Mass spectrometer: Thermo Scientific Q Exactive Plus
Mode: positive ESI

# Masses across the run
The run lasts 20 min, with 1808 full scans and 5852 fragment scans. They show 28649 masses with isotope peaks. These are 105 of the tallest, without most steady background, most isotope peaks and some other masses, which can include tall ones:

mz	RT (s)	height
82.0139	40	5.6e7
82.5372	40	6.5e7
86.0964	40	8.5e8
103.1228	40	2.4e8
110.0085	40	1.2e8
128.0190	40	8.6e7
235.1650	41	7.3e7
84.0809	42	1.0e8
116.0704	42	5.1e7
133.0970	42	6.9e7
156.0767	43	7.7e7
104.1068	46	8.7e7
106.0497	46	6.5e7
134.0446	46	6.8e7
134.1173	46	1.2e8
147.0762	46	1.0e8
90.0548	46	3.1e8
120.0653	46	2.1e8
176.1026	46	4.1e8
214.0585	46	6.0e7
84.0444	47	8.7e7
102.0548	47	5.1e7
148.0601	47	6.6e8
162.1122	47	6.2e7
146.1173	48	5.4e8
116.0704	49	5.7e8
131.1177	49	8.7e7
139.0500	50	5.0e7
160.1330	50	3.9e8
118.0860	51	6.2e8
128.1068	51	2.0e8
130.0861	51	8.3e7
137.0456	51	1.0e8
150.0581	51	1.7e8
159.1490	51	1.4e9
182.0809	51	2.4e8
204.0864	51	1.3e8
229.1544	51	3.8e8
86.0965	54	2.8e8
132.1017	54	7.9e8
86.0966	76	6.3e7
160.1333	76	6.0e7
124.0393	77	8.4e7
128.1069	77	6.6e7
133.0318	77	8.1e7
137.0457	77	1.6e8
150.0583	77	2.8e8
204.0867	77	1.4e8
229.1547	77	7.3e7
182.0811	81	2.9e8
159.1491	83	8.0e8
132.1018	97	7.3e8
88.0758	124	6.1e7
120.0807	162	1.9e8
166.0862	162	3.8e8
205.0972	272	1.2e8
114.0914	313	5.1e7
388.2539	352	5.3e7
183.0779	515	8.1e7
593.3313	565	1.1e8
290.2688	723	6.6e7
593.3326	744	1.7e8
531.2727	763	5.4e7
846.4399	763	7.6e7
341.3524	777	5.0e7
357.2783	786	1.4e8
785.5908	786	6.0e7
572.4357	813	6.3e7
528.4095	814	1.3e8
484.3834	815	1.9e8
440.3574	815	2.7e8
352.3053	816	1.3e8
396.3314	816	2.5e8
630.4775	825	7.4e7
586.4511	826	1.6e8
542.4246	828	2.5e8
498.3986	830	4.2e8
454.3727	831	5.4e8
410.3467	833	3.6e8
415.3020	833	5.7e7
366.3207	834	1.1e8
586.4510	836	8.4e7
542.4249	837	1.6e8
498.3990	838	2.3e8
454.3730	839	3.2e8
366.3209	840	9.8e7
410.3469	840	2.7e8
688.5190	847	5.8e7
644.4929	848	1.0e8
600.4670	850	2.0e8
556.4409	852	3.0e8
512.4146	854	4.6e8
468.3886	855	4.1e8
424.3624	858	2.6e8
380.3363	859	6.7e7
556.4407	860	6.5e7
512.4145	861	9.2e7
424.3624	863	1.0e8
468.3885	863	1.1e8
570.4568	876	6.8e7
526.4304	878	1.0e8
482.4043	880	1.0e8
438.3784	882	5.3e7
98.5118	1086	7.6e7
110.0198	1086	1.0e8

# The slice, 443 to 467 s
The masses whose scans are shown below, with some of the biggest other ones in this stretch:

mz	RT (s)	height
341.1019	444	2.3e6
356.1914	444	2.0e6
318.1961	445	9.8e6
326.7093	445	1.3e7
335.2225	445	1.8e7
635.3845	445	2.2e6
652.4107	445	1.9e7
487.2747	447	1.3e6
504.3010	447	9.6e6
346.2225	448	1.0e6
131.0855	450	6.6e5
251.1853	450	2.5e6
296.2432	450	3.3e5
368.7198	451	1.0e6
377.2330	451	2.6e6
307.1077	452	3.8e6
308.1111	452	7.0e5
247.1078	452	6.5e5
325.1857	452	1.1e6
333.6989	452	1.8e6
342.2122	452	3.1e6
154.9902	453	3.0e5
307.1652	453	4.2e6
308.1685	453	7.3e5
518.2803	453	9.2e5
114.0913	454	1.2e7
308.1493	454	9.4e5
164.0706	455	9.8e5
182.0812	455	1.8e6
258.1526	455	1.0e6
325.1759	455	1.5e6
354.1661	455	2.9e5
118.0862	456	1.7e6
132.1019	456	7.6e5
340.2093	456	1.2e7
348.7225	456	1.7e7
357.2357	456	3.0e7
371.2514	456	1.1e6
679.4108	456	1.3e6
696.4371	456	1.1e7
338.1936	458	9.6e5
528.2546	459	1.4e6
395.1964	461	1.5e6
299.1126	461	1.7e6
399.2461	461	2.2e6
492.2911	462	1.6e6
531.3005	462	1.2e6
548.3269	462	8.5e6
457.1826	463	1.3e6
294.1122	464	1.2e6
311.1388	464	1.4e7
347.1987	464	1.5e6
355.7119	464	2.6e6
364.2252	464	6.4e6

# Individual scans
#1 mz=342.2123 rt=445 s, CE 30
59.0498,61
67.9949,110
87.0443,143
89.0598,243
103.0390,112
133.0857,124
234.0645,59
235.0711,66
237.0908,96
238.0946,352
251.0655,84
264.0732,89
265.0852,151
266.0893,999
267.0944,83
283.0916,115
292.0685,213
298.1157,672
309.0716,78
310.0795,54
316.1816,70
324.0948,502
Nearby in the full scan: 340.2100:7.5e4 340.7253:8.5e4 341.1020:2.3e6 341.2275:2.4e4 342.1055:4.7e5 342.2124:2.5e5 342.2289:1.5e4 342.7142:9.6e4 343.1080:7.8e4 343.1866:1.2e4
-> Ion formula probably C14H32NO8+. Another ion of the same compound would help confirm this. Much of the strong signal is not assigned to this ion. The spectrum may be mixed.

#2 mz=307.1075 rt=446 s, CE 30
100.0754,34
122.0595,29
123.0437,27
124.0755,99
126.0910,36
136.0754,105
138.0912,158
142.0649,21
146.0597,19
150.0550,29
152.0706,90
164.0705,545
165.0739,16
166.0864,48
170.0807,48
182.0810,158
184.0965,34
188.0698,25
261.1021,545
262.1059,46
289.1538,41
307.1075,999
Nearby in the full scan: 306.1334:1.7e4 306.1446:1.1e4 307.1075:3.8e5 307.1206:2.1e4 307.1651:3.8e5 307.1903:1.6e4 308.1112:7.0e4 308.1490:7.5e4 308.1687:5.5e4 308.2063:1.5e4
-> Ion formula probably C18H15N2O3+. The spectrum may be mixed.
Peak formulas, by exact mass: 307.1075 C18H15N2O3+ (precursor); 261.1021 C17H13N2O+ (loss of CH2O2); 188.0698 C11H10NO2+; 164.0705 C9H10NO2+; 152.0706 C8H10NO2+; 150.0550 C8H8NO2+; 136.0754 C8H10NO+; 123.0437 C7H7O2+; 122.0595 C7H8NO+

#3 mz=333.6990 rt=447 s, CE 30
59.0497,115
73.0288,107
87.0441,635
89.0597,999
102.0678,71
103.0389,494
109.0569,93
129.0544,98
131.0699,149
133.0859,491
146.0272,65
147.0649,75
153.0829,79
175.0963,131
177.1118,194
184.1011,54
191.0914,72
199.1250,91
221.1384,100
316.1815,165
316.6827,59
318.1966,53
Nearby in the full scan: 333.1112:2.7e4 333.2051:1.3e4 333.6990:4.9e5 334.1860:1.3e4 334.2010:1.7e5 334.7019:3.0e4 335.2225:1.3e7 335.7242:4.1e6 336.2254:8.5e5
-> Fragments with one fitting formula: 133.0859 C6H13O3+, 129.0544 C6H9O3+, 103.0389 C4H7O3+, 89.0597 C4H9O2+, 87.0441 C4H7O2+, 73.0288 C3H5O2+, 59.0497 C3H7O+.

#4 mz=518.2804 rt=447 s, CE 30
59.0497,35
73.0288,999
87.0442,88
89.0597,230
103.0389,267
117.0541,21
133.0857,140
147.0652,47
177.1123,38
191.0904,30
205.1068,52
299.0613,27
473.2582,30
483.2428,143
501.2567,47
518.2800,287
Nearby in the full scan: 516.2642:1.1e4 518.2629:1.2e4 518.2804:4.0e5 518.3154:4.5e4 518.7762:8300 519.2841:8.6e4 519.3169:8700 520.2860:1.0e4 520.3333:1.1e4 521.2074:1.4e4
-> Ion C21H44NO13+, likely [M+NH4]+ of C21H40O13; structure open. Class: Carboxylic acids and derivatives.
Peak formulas, by exact mass: 518.2800 C21H44NO13+ (precursor); 483.2428 C21H39O12+ (loss of H2O + NH3); 205.1068 C9H17O5+; 147.0652 C6H11O4+; 133.0857 C6H13O3+; 103.0389 C4H7O3+; 89.0597 C4H9O2+; 87.0442 C4H7O2+; 73.0288 C3H5O2+
Possible structures for C21H40O13 [M+NH4]+ (probability): O=COCCOCCOCCOCCOCCOCCOCCOCCOCCOCC(=O)O (in silico): 0.12; COC(=O)COCCOCCOCCOCCOCCOCCOCCOCCOCC(=O)O: 0.05; not listed: 0.83

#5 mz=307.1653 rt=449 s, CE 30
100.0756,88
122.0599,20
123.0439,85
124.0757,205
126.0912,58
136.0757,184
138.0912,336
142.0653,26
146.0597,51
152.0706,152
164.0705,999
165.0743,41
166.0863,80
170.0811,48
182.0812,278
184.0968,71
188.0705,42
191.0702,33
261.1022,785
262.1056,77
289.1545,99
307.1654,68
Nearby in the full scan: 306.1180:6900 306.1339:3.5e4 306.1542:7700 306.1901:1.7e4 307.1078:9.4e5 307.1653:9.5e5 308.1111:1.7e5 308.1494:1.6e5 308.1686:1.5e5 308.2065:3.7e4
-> The ion is C16H23N2O4+. This scan alone may not settle the call.
Peak formulas, by exact mass: 307.1654 C16H23N2O4+ (precursor); 289.1545 C16H21N2O3+ (loss of H2O); 188.0705 C11H10NO2+; 184.0968 C9H14NO3+; 182.0812 C9H12NO3+; 170.0811 C8H12NO3+; 166.0863 C9H12NO2+; 164.0705 C9H10NO2+; 152.0706 C8H10NO2+; 146.0597 C9H8NO+; 138.0912 C8H12NO+; 136.0757 C8H10NO+; 126.0912 C7H12NO+; 124.0757 C7H10NO+; 123.0439 C7H7O2+; 100.0756 C5H10NO+

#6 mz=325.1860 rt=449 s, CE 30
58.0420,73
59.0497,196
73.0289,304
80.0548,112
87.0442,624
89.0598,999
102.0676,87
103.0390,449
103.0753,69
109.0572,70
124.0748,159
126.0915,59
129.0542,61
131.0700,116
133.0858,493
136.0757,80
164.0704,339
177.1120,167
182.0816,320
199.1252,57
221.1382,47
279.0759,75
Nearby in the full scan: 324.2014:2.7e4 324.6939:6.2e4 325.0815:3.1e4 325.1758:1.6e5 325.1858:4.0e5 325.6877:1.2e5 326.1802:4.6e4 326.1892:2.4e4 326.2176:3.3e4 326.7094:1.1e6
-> Ion C14H29O8+, likely [M+H]+ of C14H28O8; structure open.
Peak formulas, by exact mass: 221.1382 C10H21O5+; 177.1120 C8H17O4+; 133.0858 C6H13O3+; 131.0700 C6H11O3+; 129.0542 C6H9O3+; 103.0753 C5H11O2+; 103.0390 C4H7O3+; 89.0598 C4H9O2+; 87.0442 C4H7O2+; 73.0289 C3H5O2+; 59.0497 C3H7O+
Possible structures for C14H28O8 [M+H]+ (probability): CCOC(=O)COCCOCCOCCOCCOCCO: 0.06; CCOCCOC(=O)COCCOCCOCCOCCO (in silico): 0.06; formylmethyl hexaethylene glycol, O=CCOCCOCCOCCOCCOCCOCCO: 0.06; COC(=O)CCOCCOCCOCCOCCOCCO: 0.05; not listed: 0.77

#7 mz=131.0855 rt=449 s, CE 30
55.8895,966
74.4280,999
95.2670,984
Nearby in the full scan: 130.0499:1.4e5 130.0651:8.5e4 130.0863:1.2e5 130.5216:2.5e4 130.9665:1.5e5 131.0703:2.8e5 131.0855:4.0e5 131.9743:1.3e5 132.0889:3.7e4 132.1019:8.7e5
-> Ion formula probably C10H11+. Possibly formed in the source. Much of the strong signal is not assigned to this ion. The spectrum may be mixed.

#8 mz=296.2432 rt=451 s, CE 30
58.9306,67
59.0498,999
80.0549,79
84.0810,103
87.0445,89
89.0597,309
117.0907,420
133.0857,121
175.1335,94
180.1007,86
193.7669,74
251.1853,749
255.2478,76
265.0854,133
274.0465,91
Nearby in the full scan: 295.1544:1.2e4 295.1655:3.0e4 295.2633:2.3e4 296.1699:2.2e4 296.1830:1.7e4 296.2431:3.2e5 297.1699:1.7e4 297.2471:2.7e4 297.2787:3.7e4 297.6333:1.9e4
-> Ion formula probably C14H34NO5+.
Peak formulas, by exact mass: 251.1853 C12H27O5+ (loss of C2H7N); 133.0857 C6H13O3+; 117.0907 C6H13O2+; 89.0597 C4H9O2+; 87.0445 C4H7O2+; 59.0498 C3H7O+
Possible structures for C14H30O5 [M+NH4]+ (probability): CCOCC(C)OCC(C)OCC(C)OCC(C)O: 0.27; 2-[2-[2-(2-ethoxypropoxy)propoxy]propoxy]propan-1-ol, CCOC(C)COC(C)COC(C)COC(C)CO: 0.08; CCOCCCOCCCOCCCOCCCO (in silico): 0.03; not listed: 0.62

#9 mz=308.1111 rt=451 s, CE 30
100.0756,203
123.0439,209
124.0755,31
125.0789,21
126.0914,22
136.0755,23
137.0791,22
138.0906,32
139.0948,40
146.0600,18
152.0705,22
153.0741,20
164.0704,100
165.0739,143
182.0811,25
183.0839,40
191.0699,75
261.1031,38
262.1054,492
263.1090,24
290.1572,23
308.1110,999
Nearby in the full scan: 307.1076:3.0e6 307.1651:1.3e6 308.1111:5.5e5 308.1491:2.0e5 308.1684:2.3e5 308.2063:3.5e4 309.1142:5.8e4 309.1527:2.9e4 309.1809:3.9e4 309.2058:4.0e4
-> Precursor loses CH2O2 to 262.1054. Fragments with one fitting formula: 124.0755 C7H10NO+, 123.0439 C7H7O2+, 100.0756 C5H10NO+.

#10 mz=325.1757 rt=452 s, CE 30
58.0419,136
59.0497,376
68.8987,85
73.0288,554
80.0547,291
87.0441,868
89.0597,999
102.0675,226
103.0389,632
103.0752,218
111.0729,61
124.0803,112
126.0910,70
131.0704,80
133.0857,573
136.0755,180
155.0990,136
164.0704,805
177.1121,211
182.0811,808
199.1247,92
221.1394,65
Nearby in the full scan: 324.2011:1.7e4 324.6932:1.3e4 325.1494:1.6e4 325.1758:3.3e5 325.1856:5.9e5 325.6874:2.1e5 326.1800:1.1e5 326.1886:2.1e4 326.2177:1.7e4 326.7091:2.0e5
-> Ion formula probably C16H25N2O5+. Another ion of the same compound would help confirm this. The spectrum may be mixed.
Peak formulas, by exact mass: 182.0811 C9H12NO3+; 177.1121 C8H17O4+; 164.0704 C9H10NO2+; 136.0755 C8H10NO+; 133.0857 C6H13O3+; 131.0704 C6H11O3+; 126.0910 C7H12NO+; 103.0752 C5H11O2+; 103.0389 C4H7O3+; 89.0597 C4H9O2+; 87.0441 C4H7O2+; 73.0288 C3H5O2+; 59.0497 C3H7O+

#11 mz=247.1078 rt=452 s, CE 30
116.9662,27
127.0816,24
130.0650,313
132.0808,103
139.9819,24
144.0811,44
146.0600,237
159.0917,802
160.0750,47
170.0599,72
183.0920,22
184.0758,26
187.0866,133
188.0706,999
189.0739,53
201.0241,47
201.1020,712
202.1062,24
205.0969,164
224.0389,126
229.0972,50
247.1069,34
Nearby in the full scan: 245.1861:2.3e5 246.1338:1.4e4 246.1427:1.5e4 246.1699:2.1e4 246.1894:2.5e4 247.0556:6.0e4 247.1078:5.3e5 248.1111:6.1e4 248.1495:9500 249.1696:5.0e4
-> [M+H]+, C13H14N2O3, CC(O)=NC(Cc1c[nH]c2ccccc12)C(=O)O, N-Acetyltryptophan [level 2].
Peak formulas, by exact mass: 247.1069 C13H15N2O3+ (precursor); 229.0972 C13H13N2O2+ (loss of H2O); 205.0969 C11H13N2O2+ (loss of C2H2O); 201.1020 C12H13N2O+ (loss of CH2O2); 188.0706 C11H10NO2+ (*C(Cc1c[nH]c2ccccc12)C(=O)O); 187.0866 C11H11N2O+ (loss of C2H4O2); 184.0758 C12H10NO+ (loss of CH5NO2); 183.0920 C12H11N2+ (loss of CH2O2 + H2O); 170.0599 C11H8NO+ (loss of C2H7NO2); 160.0750 C10H10NO+ (loss of C3H5NO2); 159.0917 C10H11N2+ tryptophan immonium; 146.0600 C9H8NO+; 144.0811 C10H10N+; 132.0808 C9H10N+ (*Cc1c[nH]c2ccccc12); 130.0650 C9H8N+ indolylmethyl (quinolinium)

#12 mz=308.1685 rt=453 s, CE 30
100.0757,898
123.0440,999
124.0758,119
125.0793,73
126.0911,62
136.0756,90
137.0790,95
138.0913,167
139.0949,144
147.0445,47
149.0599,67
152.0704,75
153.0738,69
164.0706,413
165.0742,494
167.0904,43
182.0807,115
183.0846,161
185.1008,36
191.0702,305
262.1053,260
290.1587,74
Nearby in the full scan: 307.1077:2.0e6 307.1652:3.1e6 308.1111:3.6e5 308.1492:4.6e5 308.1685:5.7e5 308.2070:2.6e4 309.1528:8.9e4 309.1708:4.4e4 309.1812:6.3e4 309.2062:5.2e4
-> The ion is C16H23N2O4+. The selected precursor is its M+1 isotope peak. The spectrum may be mixed.

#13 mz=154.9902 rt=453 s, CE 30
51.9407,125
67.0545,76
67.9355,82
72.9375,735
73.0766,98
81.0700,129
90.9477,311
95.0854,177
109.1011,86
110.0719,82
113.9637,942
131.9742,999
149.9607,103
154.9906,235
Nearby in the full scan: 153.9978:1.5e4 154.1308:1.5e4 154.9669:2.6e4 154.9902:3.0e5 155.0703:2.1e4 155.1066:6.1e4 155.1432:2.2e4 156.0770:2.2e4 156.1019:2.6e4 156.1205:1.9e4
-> Likely inorganic or metal-containing ion.

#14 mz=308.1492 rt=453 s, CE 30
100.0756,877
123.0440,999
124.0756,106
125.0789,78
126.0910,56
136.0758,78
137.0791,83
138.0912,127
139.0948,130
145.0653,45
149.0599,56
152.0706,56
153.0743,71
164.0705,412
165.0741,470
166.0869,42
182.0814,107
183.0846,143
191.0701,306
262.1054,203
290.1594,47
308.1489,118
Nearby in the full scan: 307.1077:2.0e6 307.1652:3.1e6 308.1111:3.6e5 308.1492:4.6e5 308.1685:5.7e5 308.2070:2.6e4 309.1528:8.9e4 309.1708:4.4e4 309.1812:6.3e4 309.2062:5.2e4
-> The ion is C16H22NO5+.
Peak formulas, by exact mass: 308.1489 C16H22NO5+ (precursor); 191.0701 C11H11O3+; 182.0814 C9H12NO3+; 166.0869 C9H12NO2+; 164.0705 C9H10NO2+; 152.0706 C8H10NO2+; 149.0599 C9H9O2+; 145.0653 C10H9O+; 138.0912 C8H12NO+; 136.0758 C8H10NO+; 126.0910 C7H12NO+; 124.0756 C7H10NO+; 123.0440 C7H7O2+; 100.0756 C5H10NO+

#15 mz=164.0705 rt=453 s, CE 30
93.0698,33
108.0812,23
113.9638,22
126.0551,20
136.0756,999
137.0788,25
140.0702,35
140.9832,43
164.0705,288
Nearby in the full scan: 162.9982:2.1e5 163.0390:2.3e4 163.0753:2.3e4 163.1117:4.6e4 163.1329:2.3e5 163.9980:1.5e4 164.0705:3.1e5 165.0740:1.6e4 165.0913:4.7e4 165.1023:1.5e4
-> The ion is C9H10NO2+. This scan alone may not settle the call.
Peak formulas, by exact mass: 164.0705 C9H10NO2+ (precursor); 136.0756 C8H10NO+ (loss of CO)

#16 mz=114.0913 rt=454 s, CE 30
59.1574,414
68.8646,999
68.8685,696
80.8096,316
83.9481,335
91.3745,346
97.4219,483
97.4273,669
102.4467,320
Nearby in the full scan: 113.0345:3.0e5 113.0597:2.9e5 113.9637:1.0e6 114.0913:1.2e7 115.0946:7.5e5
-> Ion formula probably C6H12NO+. This scan alone may not settle the call. Much of the strong signal is not assigned to this ion.

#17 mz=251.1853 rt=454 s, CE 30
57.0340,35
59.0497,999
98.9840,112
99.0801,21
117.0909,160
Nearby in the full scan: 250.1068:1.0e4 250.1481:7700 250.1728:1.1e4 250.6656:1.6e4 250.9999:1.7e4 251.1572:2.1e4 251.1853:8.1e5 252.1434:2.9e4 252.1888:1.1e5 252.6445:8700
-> The ion is C12H27O5+. Class: Organooxygen compounds.
Peak formulas, by exact mass: 117.0909 C6H13O2+; 59.0497 C3H7O+

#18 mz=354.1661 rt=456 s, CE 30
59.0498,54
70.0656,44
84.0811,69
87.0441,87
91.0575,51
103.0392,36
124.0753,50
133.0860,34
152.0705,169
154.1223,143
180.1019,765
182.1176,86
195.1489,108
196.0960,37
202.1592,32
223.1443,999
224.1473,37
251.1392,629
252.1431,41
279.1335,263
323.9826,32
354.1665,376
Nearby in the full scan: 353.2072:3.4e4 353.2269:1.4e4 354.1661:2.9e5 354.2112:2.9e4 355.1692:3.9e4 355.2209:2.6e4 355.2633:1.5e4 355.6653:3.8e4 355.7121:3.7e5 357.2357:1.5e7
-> Precursor loses C2H5NO2 to 279.1335. Ranked ion formulas (unconfirmed): C16H24N3O6+, score 0.73. Assuming C16H24N3O6+: peaks explained: 279.1335 C14H19N2O4+, 251.1392 C13H19N2O3+, 223.1443 C12H19N2O2+, 195.1489 C11H19N2O+, 182.1176 C10H16NO2+, 180.1019 C10H14NO2+, 154.1223 C9H16NO+, 152.0705 C8H10NO2+, 124.0753 C7H10NO+, 87.0441 C4H7O2+, 84.0811 C5H10N+, 70.0656 C4H8N+, 59.0498 C3H7O+.

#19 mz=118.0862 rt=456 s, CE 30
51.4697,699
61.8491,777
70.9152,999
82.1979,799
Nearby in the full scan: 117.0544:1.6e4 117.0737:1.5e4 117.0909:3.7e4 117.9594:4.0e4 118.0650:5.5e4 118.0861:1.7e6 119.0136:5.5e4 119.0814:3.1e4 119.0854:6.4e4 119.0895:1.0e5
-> Ion formula probably C5H12NO2+. This scan alone may not settle the call. Much of the strong signal is not assigned to this ion.

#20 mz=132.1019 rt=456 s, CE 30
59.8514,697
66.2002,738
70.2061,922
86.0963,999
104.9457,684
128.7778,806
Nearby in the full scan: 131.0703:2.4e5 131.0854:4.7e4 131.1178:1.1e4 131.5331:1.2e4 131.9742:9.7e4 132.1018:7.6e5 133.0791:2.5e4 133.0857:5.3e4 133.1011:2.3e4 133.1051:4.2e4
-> The ion is C6H14NO2+. This scan alone may not settle the call. Much of the strong signal is not assigned to this ion.

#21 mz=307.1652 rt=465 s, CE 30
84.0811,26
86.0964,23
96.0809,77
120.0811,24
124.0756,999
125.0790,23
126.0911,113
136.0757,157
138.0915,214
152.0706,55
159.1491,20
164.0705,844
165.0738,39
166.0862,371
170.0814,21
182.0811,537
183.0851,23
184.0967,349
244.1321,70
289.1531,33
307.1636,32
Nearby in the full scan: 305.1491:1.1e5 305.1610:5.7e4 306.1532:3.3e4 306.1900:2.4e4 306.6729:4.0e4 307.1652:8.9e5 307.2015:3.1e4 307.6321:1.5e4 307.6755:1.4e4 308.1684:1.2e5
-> Ion formula probably C16H23N2O4+. This scan alone may not settle the call.
Peak formulas, by exact mass: 307.1636 C16H23N2O4+ (precursor); 184.0967 C9H14NO3+; 182.0811 C9H12NO3+; 166.0862 C9H12NO2+; 164.0705 C9H10NO2+; 152.0706 C8H10NO2+; 138.0915 C8H12NO+; 136.0757 C8H10NO+; 126.0911 C7H12NO+; 124.0756 C7H10NO+; 96.0809 C6H10N+

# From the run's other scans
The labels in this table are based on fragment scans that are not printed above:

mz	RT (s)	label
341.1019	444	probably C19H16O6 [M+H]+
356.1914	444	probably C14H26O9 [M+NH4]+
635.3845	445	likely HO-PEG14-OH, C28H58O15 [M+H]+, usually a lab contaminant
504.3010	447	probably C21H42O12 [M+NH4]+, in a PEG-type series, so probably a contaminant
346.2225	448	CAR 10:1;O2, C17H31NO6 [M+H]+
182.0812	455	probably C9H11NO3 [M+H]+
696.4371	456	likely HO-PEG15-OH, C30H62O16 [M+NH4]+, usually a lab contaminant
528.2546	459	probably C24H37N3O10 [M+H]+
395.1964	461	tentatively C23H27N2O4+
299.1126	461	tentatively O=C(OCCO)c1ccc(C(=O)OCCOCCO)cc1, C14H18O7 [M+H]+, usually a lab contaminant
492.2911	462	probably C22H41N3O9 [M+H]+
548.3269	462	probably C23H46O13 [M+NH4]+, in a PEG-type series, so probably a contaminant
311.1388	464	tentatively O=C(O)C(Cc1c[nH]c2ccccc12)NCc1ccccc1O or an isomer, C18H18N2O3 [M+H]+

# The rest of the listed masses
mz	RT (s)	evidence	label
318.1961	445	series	likely an ethoxylated polymer, one of a series with steps of C2H4O
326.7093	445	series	likely an ethoxylated polymer, one of a series with steps of C2H4O
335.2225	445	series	likely an ethoxylated polymer, one of a series with steps of C2H4O
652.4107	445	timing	probably [M+NH4]+ of the molecule that gives 635.3845 (likely HO-PEG14-OH), usually a lab contaminant
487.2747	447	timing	probably [M+H]+ of the molecule that gives 504.3010 (C21H42O12), in a PEG-type series, so probably a contaminant
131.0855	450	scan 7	tentatively C10H11+ (the spectrum may be mixed)
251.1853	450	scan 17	C12H27O5+
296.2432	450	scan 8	tentatively C14H34NO5+
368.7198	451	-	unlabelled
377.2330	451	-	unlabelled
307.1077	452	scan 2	tentatively C18H15N2O3+ (the spectrum may be mixed)
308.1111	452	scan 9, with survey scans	probably an isotope peak of 307.1077
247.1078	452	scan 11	putatively N-Acetyltryptophan, C13H14N2O3 [M+H]+
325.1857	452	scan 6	probably C14H28O8 [M+H]+
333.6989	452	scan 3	unlabelled
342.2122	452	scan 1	tentatively C14H32NO8+ (the spectrum may be mixed)
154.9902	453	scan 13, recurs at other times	probably an inorganic or metal-containing ion (perhaps background, or a peak's tail)
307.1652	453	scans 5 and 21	probably C16H23N2O4+
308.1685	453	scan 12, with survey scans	probably an isotope peak of 307.1652
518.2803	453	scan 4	probably C21H40O13 [M+NH4]+
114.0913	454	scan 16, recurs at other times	tentatively C6H12NO+ (the spectrum may be mixed) (perhaps background, or a peak's tail)
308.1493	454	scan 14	C16H22NO5+
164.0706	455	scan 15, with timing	probably [M+H-H2O]+ of the molecule that gives 182.0812 (C9H11NO3)
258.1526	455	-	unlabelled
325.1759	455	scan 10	tentatively C16H25N2O5+ (the spectrum may be mixed)
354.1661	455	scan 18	unlabelled
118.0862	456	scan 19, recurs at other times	tentatively C5H12NO2+ (the spectrum may be mixed) (perhaps background, or a peak's tail)
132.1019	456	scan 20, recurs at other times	probably C6H14NO2+ (the spectrum may be mixed) (perhaps background, or a peak's tail)
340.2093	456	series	likely an ethoxylated polymer, one of a series with steps of C2H4O
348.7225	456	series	likely an ethoxylated polymer, one of a series with steps of C2H4O
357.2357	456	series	likely an ethoxylated polymer, one of a series with steps of C2H4O
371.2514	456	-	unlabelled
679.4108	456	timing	probably [M+H]+ of the molecule that gives 696.4371 (likely HO-PEG15-OH), usually a lab contaminant
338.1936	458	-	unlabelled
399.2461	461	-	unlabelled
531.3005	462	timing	probably [M+H]+ of the molecule that gives 548.3269 (C23H46O13), in a PEG-type series, so probably a contaminant
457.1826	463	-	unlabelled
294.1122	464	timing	probably [M+H-NH3]+ of the molecule that gives 311.1388 (tentatively O=C(O)C(Cc1c[nH]c2ccccc12)NCc1ccccc1O or an isomer)
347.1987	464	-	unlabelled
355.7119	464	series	likely an ethoxylated polymer, one of a series with steps of C2H4O
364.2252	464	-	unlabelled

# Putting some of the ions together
- At 445 s, 2 masses probably come from one molecule, likely HO-PEG14-OH (C28H58O15), usually a lab contaminant: 635.3845 [M+H]+ and 652.4107 [M+NH4]+.
- At 447 s, 2 masses probably come from one molecule, C21H42O12, in a PEG-type series, so probably a contaminant: 504.3010 [M+NH4]+ and 487.2747 [M+H]+.
- At 455 s, 2 masses probably come from one molecule, C9H11NO3: 182.0812 [M+H]+ and 164.0706 [M+H-H2O]+.
- At 456 s, 2 masses probably come from one molecule, likely HO-PEG15-OH (C30H62O16), usually a lab contaminant: 696.4371 [M+NH4]+ and 679.4108 [M+H]+.
- At 462 s, 2 masses probably come from one molecule, C23H46O13, in a PEG-type series, so probably a contaminant: 548.3269 [M+NH4]+ and 531.3005 [M+H]+.
- At 464 s, 2 masses probably come from one molecule, tentatively O=C(O)C(Cc1c[nH]c2ccccc12)NCc1ccccc1O or an isomer (C18H18N2O3): 311.1388 [M+H]+ and 294.1122 [M+H-NH3]+.